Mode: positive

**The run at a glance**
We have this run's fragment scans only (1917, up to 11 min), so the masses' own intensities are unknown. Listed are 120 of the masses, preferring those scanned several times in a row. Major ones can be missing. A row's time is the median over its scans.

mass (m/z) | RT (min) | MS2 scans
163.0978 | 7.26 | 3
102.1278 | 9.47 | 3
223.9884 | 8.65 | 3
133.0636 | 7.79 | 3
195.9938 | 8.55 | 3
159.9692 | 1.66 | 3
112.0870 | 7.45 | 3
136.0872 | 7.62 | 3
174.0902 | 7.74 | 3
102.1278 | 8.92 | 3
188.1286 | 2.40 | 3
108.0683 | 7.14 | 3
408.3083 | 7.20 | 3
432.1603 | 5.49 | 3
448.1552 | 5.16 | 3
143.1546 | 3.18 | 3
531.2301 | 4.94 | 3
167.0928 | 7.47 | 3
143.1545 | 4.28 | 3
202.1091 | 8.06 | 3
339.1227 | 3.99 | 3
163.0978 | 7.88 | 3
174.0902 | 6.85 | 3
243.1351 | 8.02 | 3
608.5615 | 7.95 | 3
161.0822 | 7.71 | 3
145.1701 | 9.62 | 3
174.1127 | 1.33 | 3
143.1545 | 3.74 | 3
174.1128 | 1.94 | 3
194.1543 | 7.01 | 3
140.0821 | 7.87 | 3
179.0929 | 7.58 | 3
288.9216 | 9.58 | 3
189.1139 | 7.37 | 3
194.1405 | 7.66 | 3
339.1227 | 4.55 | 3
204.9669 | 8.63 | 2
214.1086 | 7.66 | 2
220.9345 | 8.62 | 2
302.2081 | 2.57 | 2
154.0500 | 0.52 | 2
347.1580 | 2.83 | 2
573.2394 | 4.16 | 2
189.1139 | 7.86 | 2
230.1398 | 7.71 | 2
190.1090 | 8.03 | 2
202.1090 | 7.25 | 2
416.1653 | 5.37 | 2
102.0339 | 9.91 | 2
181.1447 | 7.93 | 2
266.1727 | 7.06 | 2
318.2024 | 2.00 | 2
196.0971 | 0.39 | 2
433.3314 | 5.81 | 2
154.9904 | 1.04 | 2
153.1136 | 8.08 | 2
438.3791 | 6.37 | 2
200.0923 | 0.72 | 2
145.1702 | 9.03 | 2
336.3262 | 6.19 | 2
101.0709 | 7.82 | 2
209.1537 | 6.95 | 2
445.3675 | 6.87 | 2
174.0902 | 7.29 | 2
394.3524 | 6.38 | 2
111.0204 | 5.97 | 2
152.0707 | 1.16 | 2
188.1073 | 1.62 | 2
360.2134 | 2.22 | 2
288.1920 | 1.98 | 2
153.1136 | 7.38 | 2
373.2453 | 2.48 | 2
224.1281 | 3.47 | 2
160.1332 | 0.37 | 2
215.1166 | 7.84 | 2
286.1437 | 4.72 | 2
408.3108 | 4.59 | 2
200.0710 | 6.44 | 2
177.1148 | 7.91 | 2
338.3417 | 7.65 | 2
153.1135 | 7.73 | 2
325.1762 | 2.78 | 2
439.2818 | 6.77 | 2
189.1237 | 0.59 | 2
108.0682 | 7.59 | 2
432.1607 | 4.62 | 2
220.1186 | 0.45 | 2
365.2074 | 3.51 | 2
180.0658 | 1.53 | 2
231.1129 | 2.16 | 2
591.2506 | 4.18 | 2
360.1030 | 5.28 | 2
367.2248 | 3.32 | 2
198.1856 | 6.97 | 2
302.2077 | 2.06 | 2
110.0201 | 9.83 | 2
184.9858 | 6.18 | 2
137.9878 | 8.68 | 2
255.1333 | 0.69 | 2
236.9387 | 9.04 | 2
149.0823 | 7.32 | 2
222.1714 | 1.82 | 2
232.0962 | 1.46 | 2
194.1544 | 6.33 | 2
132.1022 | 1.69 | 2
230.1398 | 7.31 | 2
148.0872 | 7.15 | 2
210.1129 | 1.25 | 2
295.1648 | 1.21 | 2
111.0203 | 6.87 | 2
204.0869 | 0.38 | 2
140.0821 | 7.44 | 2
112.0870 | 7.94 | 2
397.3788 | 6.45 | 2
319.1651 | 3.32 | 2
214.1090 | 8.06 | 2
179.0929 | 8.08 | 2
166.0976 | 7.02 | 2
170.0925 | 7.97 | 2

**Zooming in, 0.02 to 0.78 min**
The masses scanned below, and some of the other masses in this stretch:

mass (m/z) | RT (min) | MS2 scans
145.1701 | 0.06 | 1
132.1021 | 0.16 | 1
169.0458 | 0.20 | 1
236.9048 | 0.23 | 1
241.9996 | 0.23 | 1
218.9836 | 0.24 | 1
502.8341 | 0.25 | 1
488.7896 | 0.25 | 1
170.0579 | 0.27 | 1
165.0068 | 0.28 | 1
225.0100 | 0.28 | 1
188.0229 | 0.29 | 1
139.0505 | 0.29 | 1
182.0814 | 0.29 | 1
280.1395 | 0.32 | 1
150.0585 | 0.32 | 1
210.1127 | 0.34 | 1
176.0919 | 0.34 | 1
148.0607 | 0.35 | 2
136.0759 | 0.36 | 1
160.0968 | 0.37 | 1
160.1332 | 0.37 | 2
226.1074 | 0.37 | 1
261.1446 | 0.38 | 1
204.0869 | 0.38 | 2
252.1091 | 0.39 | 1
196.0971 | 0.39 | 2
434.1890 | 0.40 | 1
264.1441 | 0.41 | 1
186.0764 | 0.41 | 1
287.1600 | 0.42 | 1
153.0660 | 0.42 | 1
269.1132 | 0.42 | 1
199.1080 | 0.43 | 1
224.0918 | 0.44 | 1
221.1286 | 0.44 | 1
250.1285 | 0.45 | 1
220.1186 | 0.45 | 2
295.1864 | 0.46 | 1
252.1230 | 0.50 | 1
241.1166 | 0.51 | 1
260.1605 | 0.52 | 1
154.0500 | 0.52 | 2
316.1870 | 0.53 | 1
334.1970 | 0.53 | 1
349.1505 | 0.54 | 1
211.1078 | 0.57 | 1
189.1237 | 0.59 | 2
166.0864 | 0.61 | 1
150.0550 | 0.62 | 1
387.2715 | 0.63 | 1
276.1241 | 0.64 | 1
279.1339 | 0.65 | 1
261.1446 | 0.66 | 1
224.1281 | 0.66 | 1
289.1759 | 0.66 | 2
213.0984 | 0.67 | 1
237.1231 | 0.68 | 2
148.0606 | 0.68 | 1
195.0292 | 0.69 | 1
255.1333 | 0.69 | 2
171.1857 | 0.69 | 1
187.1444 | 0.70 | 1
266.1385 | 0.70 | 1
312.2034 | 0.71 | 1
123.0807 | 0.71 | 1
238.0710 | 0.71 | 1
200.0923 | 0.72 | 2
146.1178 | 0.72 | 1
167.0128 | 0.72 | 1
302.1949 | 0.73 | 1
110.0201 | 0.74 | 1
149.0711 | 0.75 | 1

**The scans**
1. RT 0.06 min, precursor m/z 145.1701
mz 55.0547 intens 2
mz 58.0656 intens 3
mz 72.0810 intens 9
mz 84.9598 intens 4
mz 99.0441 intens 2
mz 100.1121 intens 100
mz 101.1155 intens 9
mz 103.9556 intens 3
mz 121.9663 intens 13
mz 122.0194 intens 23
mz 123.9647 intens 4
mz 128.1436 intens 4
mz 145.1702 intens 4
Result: C8H21N2+; most likely C8H20N2 as [M+H]+. No structure assigned. Likely class: Organonitrogen compounds.
Possible structures for C8H20N2 [M+H]+ (probability):
  N,N'-diethylbutane-1,4-diamine, CCNCCCCNCC: 0.17
  other: 0.83
Annotated peaks:
  72.0810 C4H10N+ (loss of C4H11N)
  100.1121 C6H14N+ (loss of C2H7N)
  128.1436 C8H18N+ (loss of NH3)
  145.1702 precursor

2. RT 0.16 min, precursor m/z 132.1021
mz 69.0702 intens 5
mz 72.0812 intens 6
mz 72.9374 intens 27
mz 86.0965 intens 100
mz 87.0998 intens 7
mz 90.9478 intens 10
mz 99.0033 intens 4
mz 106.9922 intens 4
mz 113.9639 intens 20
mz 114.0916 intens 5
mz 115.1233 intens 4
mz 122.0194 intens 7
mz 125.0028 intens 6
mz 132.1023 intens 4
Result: C6H14NO2+; most likely C6H13NO2 as [M+H]+. No structure assigned.
Possible structures for C6H13NO2 [M+H]+ (probability):
  Leucine, CC(C)CC(N)C(=O)O: 0.29
  Isoleucine, CCC(C)C(N)C(=O)O: 0.12
  Norleucine, CCCCC(N)C(=O)O: 0.05
  other: 0.54
Annotated peaks:
  69.0702 C5H9+ (loss of CH5NO2)
  72.0812 C4H10N+ (loss of C2H4O2)
  86.0965 C5H12N+ (loss of CH2O2)
  114.0916 C6H12NO+ (loss of H2O)
  132.1023 precursor

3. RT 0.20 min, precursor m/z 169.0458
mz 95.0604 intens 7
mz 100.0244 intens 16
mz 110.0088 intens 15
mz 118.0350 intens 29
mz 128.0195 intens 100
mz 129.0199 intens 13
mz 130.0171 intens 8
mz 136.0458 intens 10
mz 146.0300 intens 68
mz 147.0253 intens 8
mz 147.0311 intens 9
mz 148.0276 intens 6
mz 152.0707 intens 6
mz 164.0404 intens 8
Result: No confident match or formula.

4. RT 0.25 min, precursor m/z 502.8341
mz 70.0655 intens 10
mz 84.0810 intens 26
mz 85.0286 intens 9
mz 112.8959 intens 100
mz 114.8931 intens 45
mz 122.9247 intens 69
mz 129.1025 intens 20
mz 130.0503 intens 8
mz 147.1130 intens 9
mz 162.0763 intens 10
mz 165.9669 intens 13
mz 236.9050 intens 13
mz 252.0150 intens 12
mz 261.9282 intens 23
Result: Fragments with one fitting formula: 162.0763 C6H12NO4+, 147.1130 C6H15N2O2+, 130.0503 C5H8NO3+, 129.1025 C6H13N2O+, 85.0286 C4H5O2+, 84.0810 C5H10N+, 70.0655 C4H8N+. Commonly read as 84.0810 (lysine or pipecolate immonium), though other structures fit.

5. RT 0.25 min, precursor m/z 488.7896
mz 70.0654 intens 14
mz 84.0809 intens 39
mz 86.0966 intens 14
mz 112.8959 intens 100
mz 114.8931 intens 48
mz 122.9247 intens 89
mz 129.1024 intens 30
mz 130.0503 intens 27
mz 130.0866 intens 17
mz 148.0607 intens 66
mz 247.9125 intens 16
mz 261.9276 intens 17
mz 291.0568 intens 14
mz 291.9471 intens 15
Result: Fragments with one fitting formula: 148.0607 C5H10NO4+, 130.0866 C6H12NO2+, 130.0503 C5H8NO3+, 129.1024 C6H13N2O+, 86.0966 C5H12N+, 84.0809 C5H10N+, 70.0654 C4H8N+. Commonly read as 84.0809 (lysine or pipecolate immonium), though other structures fit.

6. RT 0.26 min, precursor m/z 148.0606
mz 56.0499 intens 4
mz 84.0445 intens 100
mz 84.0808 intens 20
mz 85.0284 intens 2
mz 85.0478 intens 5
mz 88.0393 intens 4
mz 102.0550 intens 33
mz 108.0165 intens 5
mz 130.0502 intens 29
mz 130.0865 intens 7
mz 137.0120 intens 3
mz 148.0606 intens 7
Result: [M+H]+, C5H9NO4, NC(CCC(=O)O)C(=O)O, glutamic acid [level 2]. Compound class: Carboxylic acids and derivatives.
Annotated peaks:
  56.0499 C3H6N+ (loss of C2H4O4)
  84.0445 C4H6NO+ (loss of CH2O2 + H2O)
  85.0284 C4H5O2+ (loss of CH5NO2)
  102.0550 C4H8NO2+ (loss of CH2O2)
  130.0502 C5H8NO3+ (loss of H2O)
  148.0606 precursor

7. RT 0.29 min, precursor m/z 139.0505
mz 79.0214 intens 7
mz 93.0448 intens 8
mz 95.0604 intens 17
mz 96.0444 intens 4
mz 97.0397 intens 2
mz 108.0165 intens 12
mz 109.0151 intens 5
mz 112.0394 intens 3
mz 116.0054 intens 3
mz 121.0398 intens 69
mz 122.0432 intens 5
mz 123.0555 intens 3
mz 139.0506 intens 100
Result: Tentative: Urocanic acid (C6H6N2O2, [M+H]+), O=C(O)C=Cc1c[nH]cn1, or a close isomer. Class: Organoheterocyclic compounds / Azoles.
Annotated peaks:
  93.0448 C5H5N2+ (loss of CH2O2)
  95.0604 C5H7N2+ (loss of CO2)
  97.0397 C4H5N2O+ (loss of C2H2O)
  121.0398 C6H5N2O+ (loss of H2O)
  139.0506 precursor

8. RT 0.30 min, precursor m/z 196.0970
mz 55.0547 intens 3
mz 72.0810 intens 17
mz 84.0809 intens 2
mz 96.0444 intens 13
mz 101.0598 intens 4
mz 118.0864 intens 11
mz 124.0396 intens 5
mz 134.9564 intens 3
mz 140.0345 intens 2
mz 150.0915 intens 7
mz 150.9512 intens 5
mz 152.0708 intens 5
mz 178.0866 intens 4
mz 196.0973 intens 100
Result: Ion formula C10H14NO3+; adduct and structure open.
Annotated peaks:
  55.0547 C4H7+
  72.0810 C4H10N+
  84.0809 C5H10N+
  96.0444 C5H6NO+
  101.0598 C5H9O2+ (loss of C5H5NO)
  124.0396 C6H6NO2+ (loss of C4H8O)
  140.0345 C6H6NO3+ (loss of C4H8)
  150.0915 C9H12NO+ (loss of CH2O2)
  152.0708 C8H10NO2+ (loss of C2H4O)
  178.0866 C10H12NO2+ (loss of H2O)
  196.0973 precursor

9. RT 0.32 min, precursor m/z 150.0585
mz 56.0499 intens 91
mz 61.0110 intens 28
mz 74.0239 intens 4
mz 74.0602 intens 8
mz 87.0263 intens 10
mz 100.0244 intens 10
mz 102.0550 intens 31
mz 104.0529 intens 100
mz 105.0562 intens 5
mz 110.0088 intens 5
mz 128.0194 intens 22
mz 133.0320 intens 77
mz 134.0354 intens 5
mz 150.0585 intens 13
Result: Methionine, C5H11NO2S, [M+H]+, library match (level 2). SMILES C(CC(N)C(=O)O)SC.
Annotated peaks:
  56.0499 C3H6N+ (loss of C2H6O2S)
  61.0110 C2H5S+ (loss of C3H7NO2)
  74.0239 C2H4NO2+ (loss of C3H8S)
  74.0602 C3H8NO+ (loss of C2H4OS)
  87.0263 C4H7S+ (loss of CH5NO2)
  102.0550 C4H8NO2+ (loss of CH4S)
  104.0529 C4H10NS+ (loss of CH2O2)
  133.0320 C5H9O2S+ (loss of NH3)
  150.0585 precursor

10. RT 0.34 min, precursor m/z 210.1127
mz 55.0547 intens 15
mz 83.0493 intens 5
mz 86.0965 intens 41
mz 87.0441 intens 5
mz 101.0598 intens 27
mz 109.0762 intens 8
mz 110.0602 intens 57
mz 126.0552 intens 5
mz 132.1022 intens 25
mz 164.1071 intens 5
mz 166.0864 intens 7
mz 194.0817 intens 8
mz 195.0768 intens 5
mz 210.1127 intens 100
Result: Ion formula C11H16NO3+; adduct and structure open.
Annotated peaks:
  55.0547 C4H7+
  83.0493 C5H7O+
  86.0965 C5H12N+
  87.0441 C4H7O2+
  101.0598 C5H9O2+
  110.0602 C6H8NO+
  126.0552 C6H8NO2+ (loss of C5H8O)
  164.1071 C10H14NO+ (loss of CH2O2)
  166.0864 C9H12NO2+ (loss of C2H4O)
  194.0817 C10H12NO3+ (loss of CH4)
  210.1127 precursor

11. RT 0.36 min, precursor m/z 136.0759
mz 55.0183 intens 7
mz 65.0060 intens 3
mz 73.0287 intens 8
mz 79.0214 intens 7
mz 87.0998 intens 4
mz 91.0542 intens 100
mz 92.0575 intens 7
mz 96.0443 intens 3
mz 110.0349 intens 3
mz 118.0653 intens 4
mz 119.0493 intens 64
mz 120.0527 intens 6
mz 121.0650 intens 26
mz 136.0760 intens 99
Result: Ion formula C8H10NO+; adduct and structure open. May be an in-source fragment.
Annotated peaks:
  55.0183 C3H3O+ (loss of C5H7N)
  91.0542 C7H7+ (loss of CH3NO)
  118.0653 C8H8N+ (loss of H2O)
  119.0493 C8H7O+ (loss of NH3)
  136.0760 precursor

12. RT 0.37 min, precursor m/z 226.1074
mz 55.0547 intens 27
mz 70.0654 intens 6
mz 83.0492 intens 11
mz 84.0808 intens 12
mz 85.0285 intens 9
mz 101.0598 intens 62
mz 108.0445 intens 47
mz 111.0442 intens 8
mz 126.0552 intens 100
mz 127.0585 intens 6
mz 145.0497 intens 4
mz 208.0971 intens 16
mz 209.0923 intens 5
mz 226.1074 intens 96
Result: C11H16NO4+; most likely C11H15NO4 as [M+H]+. No structure assigned.
Annotated peaks:
  55.0547 C4H7+
  70.0654 C4H8N+
  83.0492 C5H7O+
  84.0808 C5H10N+
  85.0285 C4H5O2+
  101.0598 C5H9O2+
  108.0445 C6H6NO+
  111.0442 C6H7O2+
  126.0552 C6H8NO2+
  145.0497 C6H9O4+ (loss of C5H7N)
  208.0971 C11H14NO3+ (loss of H2O)
  226.1074 precursor

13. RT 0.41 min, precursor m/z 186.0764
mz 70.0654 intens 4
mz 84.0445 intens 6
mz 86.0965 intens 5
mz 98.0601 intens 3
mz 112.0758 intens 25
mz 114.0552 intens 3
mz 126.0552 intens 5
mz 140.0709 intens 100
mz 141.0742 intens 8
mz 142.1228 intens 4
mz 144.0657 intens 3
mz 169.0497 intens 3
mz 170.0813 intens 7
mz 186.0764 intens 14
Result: Ion formula C8H12NO4+; adduct and structure open.
Annotated peaks:
  84.0445 C4H6NO+
  86.0965 C5H12N+ (loss of C3O4)
  112.0758 C6H10NO+ (loss of C2H2O3)
  126.0552 C6H8NO2+ (loss of C2H4O2)
  140.0709 C7H10NO2+ (loss of CH2O2)
  186.0764 precursor

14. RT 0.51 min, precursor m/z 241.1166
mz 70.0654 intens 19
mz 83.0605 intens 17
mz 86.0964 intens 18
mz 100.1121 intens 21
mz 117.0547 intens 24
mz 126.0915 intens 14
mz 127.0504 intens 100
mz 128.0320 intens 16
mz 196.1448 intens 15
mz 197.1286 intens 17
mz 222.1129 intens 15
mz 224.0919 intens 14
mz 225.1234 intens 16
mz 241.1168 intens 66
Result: C9H18N2NaO4+; most likely C9H18N2O4 as [M+Na]+. No structure assigned. Likely class: Carboxylic acids and derivatives.
Annotated peaks:
  70.0654 C4H8N+
  83.0605 C4H7N2+
  86.0964 C5H12N+
  100.1121 C6H14N+
  117.0547 C5H9O3+
  126.0915 C7H12NO+
  127.0504 C5H7N2O2+
  128.0320 C3H7NNaO3+
  241.1168 precursor

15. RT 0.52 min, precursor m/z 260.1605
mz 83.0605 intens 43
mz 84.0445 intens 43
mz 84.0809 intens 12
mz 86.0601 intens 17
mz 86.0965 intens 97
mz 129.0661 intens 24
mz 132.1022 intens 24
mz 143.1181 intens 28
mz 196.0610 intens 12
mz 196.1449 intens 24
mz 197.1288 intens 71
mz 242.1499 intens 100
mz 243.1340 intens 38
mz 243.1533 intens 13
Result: C11H22N3O4+; most likely C11H21N3O4 as [M+H]+. No structure assigned. Likely class: Carboxylic acids and derivatives.
Possible structures for C11H21N3O4 [M+H]+ (probability):
  Gln-Ile, CCC(C)C(NC(=O)C(N)CCC(N)=O)C(=O)O: 0.10
  Gln-Leu, CC(C)CC(NC(=O)C(N)CCC(N)=O)C(=O)O: 0.06
  other: 0.84
Annotated peaks:
  83.0605 C4H7N2+
  84.0445 C4H6NO+
  84.0809 C5H10N+
  86.0601 C4H8NO+
  86.0965 C5H12N+
  129.0661 C5H9N2O2+
  132.1022 C6H14NO2+
  143.1181 C7H15N2O+
  196.1449 C10H18N3O+ (loss of CH2O2 + H2O)
  197.1288 C10H17N2O2+ (loss of CH5NO2)
  242.1499 C11H20N3O3+ (loss of H2O)
  243.1340 C11H19N2O4+ (loss of NH3)

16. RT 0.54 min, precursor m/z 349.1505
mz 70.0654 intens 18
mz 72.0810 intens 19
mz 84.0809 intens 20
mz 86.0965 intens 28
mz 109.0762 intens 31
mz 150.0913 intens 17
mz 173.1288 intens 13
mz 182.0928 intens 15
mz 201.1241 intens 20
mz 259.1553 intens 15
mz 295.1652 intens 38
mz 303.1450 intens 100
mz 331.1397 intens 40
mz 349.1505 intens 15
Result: Ion formula probably C16H21N4O5+.
Annotated peaks:
  70.0654 C4H8N+
  72.0810 C4H10N+
  84.0809 C5H10N+
  86.0965 C5H12N+
  109.0762 C6H9N2+
  150.0913 C9H12NO+
  173.1288 C8H17N2O2+
  182.0928 C8H12N3O2+
  201.1241 C9H17N2O3+
  259.1553 C14H19N4O+ (loss of C2H2O4)
  303.1450 C15H19N4O3+ (loss of CH2O2)
  331.1397 C16H19N4O4+ (loss of H2O)
  349.1505 precursor

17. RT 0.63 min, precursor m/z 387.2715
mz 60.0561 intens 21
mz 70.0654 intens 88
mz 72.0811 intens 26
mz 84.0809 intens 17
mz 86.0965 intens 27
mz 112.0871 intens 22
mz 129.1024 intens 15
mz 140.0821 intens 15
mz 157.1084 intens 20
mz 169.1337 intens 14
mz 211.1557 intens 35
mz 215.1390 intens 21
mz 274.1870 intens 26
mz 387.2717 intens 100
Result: C17H35N6O4+; most likely C17H34N6O4 as [M+H]+. No structure assigned. Likely class: Polypeptides.
Possible structures for C17H34N6O4 [M+H]+ (probability):
  Arg-Val-Ile, CCC(C)C(NC(=O)C(NC(=O)C(N)CCCN=C(N)N)C(C)C)C(=O)O: 0.17
  Arg-Val-Leu, CC(C)CC(NC(=O)C(NC(=O)C(N)CCCN=C(N)N)C(C)C)C(=O)O: 0.09
  other: 0.74
Annotated peaks:
  70.0654 C4H8N+
  72.0811 C4H10N+
  84.0809 C5H10N+
  86.0965 C5H12N+
  112.0871 C5H10N3+
  129.1024 C6H13N2O+
  140.0821 C6H10N3O+
  157.1084 C6H13N4O+
  169.1337 C9H17N2O+
  211.1557 C10H19N4O+
  215.1390 C10H19N2O3+
  274.1870 C11H24N5O3+
  387.2717 precursor

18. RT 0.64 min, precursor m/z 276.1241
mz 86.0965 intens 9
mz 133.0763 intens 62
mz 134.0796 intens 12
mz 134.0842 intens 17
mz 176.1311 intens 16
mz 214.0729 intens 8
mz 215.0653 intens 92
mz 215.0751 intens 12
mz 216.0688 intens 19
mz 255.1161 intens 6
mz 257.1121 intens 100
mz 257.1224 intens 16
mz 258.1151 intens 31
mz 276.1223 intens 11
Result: Fragments with one fitting formula: 133.0763 C8H9N2+, 86.0965 C5H12N+.

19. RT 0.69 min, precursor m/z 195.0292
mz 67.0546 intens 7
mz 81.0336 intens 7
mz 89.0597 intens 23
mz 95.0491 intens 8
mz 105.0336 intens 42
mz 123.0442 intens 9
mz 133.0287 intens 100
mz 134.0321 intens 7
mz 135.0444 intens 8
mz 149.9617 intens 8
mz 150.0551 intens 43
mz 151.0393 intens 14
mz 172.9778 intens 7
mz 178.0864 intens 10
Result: Losses from the precursor: CO2 to 151.0393. Fragments with one fitting formula: 123.0442 C7H7O2+, 81.0336 C5H5O+.

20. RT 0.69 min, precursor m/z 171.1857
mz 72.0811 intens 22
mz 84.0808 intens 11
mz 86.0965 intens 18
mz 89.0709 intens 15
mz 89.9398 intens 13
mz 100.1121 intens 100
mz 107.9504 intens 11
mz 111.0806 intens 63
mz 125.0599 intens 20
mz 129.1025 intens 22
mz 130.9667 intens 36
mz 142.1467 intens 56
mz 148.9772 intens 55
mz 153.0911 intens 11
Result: Ion formula C10H23N2+; adduct and structure open. This scan alone may not settle the call.

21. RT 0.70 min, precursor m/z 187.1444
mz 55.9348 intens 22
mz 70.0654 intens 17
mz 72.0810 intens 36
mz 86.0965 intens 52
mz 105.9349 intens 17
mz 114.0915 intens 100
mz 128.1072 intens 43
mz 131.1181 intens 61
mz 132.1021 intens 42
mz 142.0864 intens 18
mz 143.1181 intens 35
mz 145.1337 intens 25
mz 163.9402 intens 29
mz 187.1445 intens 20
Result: C9H19N2O2+; most likely C9H18N2O2 as [M+H]+. No structure assigned. Likely class: Carboxylic acids and derivatives. This scan alone may not settle the call.
Possible structures for C9H18N2O2 [M+H]+ (probability):
  N-(4-acetamidobutyl)propanamide, CCC(=O)NCCCCNC(C)=O (in silico): 0.19
  other: 0.81
Annotated peaks:
  70.0654 C4H8N+
  72.0810 C4H10N+
  86.0965 C5H12N+
  114.0915 C6H12NO+ (loss of C3H7NO)
  128.1072 C7H14NO+ (loss of C2H5NO)
  131.1181 C6H15N2O+ (loss of C3H4O)
  132.1021 C6H14NO2+ (loss of C3H5N)
  142.0864 C7H12NO2+ (loss of C2H7N)
  143.1181 C7H15N2O+ (loss of C2H4O)
  145.1337 C7H17N2O+ (loss of C2H2O)
  187.1445 precursor

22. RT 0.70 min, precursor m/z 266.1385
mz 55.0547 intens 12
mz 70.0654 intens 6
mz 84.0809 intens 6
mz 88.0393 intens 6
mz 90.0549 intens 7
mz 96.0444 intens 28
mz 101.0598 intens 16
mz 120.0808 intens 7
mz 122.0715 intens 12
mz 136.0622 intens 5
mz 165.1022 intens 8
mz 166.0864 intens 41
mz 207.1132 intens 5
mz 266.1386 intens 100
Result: Ion formula probably C14H20NO4+. This ion alone may not settle the call.
Annotated peaks:
  55.0547 C4H7+
  70.0654 C4H8N+
  84.0809 C5H10N+
  88.0393 C3H6NO2+
  90.0549 C3H8NO2+
  96.0444 C5H6NO+
  101.0598 C5H9O2+
  120.0808 C8H10N+
  166.0864 C9H12NO2+
  266.1386 precursor

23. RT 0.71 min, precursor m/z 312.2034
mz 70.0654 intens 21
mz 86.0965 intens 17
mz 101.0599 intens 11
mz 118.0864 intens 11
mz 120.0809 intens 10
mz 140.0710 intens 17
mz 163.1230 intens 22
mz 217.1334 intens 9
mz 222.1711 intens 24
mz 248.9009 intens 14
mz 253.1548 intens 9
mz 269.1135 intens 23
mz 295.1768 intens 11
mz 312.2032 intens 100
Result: Losses from the precursor: NH3 to 295.1768. Fragments with one fitting formula: 163.1230 C10H15N2+, 120.0809 C8H10N+, 118.0864 C5H12NO2+, 101.0599 C5H9O2+, 86.0965 C5H12N+, 70.0654 C4H8N+. Commonly read as 120.0809 (phenylalanine immonium), 86.0965 (leucine or isoleucine immonium), 70.0654 (proline immonium), though other structures fit.

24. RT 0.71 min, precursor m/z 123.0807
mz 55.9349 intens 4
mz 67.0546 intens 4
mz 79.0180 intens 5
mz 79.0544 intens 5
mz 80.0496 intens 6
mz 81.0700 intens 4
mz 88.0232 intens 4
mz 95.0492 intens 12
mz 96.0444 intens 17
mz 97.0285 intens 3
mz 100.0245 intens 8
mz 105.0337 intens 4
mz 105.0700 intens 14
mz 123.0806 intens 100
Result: C8H11O+; most likely C8H10O as [M+H]+. No structure assigned.

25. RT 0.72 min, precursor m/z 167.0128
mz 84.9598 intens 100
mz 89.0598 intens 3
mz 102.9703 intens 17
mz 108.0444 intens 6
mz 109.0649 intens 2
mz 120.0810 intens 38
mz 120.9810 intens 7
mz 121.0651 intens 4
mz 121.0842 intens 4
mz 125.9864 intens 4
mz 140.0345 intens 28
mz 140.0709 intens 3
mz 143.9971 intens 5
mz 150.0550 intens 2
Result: Reads as calcium adduct ion (CaC5H7N2O2+).

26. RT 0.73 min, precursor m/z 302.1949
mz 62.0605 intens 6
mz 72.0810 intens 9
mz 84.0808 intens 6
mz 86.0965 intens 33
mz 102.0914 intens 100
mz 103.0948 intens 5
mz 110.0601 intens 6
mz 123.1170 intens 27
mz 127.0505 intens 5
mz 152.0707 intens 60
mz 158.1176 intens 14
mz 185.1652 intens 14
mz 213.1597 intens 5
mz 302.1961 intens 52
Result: C15H28NO5+; most likely C15H27NO5 as [M+H]+. No structure assigned.
Annotated peaks:
  62.0605 C2H8NO+
  72.0810 C4H10N+
  84.0808 C5H10N+
  86.0965 C5H12N+
  102.0914 C5H12NO+
  110.0601 C6H8NO+
  123.1170 C9H15+
  152.0707 C8H10NO2+
  158.1176 C8H16NO2+
  302.1961 precursor

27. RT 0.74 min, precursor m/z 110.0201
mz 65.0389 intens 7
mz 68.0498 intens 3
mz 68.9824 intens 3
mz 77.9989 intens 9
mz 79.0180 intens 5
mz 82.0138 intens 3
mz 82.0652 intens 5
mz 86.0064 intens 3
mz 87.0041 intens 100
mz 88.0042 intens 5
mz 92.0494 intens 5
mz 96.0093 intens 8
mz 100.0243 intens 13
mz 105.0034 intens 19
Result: Likely inorganic or metal-containing ion.

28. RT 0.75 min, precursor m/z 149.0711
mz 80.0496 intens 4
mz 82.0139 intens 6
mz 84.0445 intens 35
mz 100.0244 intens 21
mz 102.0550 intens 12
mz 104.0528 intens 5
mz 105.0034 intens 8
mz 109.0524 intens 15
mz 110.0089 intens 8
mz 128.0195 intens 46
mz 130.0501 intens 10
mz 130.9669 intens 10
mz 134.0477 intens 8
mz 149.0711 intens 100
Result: Fragments with one fitting formula: 80.0496 C5H6N+.

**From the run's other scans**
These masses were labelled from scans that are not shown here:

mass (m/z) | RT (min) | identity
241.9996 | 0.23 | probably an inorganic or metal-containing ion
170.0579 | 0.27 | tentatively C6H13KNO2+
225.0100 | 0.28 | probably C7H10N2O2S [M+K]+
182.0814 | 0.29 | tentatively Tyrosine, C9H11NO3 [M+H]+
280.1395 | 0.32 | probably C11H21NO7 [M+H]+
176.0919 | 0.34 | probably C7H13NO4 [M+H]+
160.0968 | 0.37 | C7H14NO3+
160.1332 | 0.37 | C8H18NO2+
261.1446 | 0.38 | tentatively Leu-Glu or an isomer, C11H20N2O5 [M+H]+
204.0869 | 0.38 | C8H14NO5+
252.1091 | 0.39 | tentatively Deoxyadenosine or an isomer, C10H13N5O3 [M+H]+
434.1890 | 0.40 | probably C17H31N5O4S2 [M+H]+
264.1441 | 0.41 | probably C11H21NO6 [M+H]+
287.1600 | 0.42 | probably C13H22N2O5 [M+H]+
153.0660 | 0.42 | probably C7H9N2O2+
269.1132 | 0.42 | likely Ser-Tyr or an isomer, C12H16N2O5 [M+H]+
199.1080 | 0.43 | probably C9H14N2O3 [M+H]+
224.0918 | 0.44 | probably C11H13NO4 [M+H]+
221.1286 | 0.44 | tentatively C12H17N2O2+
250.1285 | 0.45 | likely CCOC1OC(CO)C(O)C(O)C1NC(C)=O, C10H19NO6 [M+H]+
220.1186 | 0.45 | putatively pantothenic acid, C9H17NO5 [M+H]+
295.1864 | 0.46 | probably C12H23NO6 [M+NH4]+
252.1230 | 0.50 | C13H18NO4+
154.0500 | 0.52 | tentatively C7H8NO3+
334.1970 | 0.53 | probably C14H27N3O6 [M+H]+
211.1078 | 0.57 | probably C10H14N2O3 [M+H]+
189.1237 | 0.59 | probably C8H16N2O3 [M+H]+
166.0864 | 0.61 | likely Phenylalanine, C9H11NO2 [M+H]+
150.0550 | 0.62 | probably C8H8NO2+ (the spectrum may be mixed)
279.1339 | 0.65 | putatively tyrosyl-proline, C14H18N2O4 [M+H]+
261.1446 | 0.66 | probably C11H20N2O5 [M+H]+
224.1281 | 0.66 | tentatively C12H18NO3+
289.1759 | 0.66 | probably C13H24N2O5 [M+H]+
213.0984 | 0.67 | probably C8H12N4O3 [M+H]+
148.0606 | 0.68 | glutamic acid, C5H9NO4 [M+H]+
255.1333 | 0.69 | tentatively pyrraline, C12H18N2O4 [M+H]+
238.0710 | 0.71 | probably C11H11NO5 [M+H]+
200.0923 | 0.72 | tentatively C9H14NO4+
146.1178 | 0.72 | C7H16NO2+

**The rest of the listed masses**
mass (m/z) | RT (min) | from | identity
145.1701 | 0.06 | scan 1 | probably C8H20N2 [M+H]+
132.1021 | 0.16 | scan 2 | probably C6H13NO2 [M+H]+
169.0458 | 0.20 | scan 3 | no label
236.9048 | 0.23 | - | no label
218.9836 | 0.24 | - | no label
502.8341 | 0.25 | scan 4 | no label
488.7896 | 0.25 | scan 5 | no label
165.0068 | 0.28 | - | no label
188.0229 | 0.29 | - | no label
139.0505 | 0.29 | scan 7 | tentatively Urocanic acid or an isomer, C6H6N2O2 [M+H]+
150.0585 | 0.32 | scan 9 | putatively Methionine, C5H11NO2S [M+H]+
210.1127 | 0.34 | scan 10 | C11H16NO3+
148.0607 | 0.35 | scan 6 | putatively glutamic acid, C5H9NO4 [M+H]+
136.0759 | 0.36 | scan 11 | C8H10NO+
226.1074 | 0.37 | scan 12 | probably C11H15NO4 [M+H]+
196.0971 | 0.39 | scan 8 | C10H14NO3+
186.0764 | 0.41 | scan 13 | C8H12NO4+
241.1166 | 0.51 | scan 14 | probably C9H18N2O4 [M+Na]+
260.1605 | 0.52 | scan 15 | probably C11H21N3O4 [M+H]+
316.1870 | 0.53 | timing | probably [M+H-H2O]+ of the molecule that gives 334.1970 (C14H27N3O6)
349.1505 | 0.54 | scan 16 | tentatively C16H21N4O5+
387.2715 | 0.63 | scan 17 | probably C17H34N6O4 [M+H]+
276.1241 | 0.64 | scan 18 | no label
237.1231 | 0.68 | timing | probably [M+H-H2O]+ of the molecule that gives 255.1333 (tentatively pyrraline)
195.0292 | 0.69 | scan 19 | no label
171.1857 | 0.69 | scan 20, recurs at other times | probably C10H23N2+ (perhaps background, or a peak's tail)
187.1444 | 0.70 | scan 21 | probably C9H18N2O2 [M+H]+
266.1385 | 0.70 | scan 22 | tentatively C14H20NO4+
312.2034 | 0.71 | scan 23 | no label
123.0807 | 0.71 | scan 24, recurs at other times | probably C8H10O [M+H]+ (perhaps background, or a peak's tail)
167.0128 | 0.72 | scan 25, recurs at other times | probably a calcium adduct ion (perhaps background, or a peak's tail)
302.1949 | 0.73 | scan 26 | probably C15H27NO5 [M+H]+
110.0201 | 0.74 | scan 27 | probably an inorganic or metal-containing ion
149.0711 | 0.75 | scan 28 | no label

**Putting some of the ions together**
- At 0.53 min, 2 masses probably come from one molecule, C14H27N3O6: 334.1970 [M+H]+ and 316.1870 [M+H-H2O]+.
- At 0.69 min, 2 masses probably come from one molecule, tentatively pyrraline (C12H18N2O4): 255.1333 [M+H]+ and 237.1231 [M+H-H2O]+.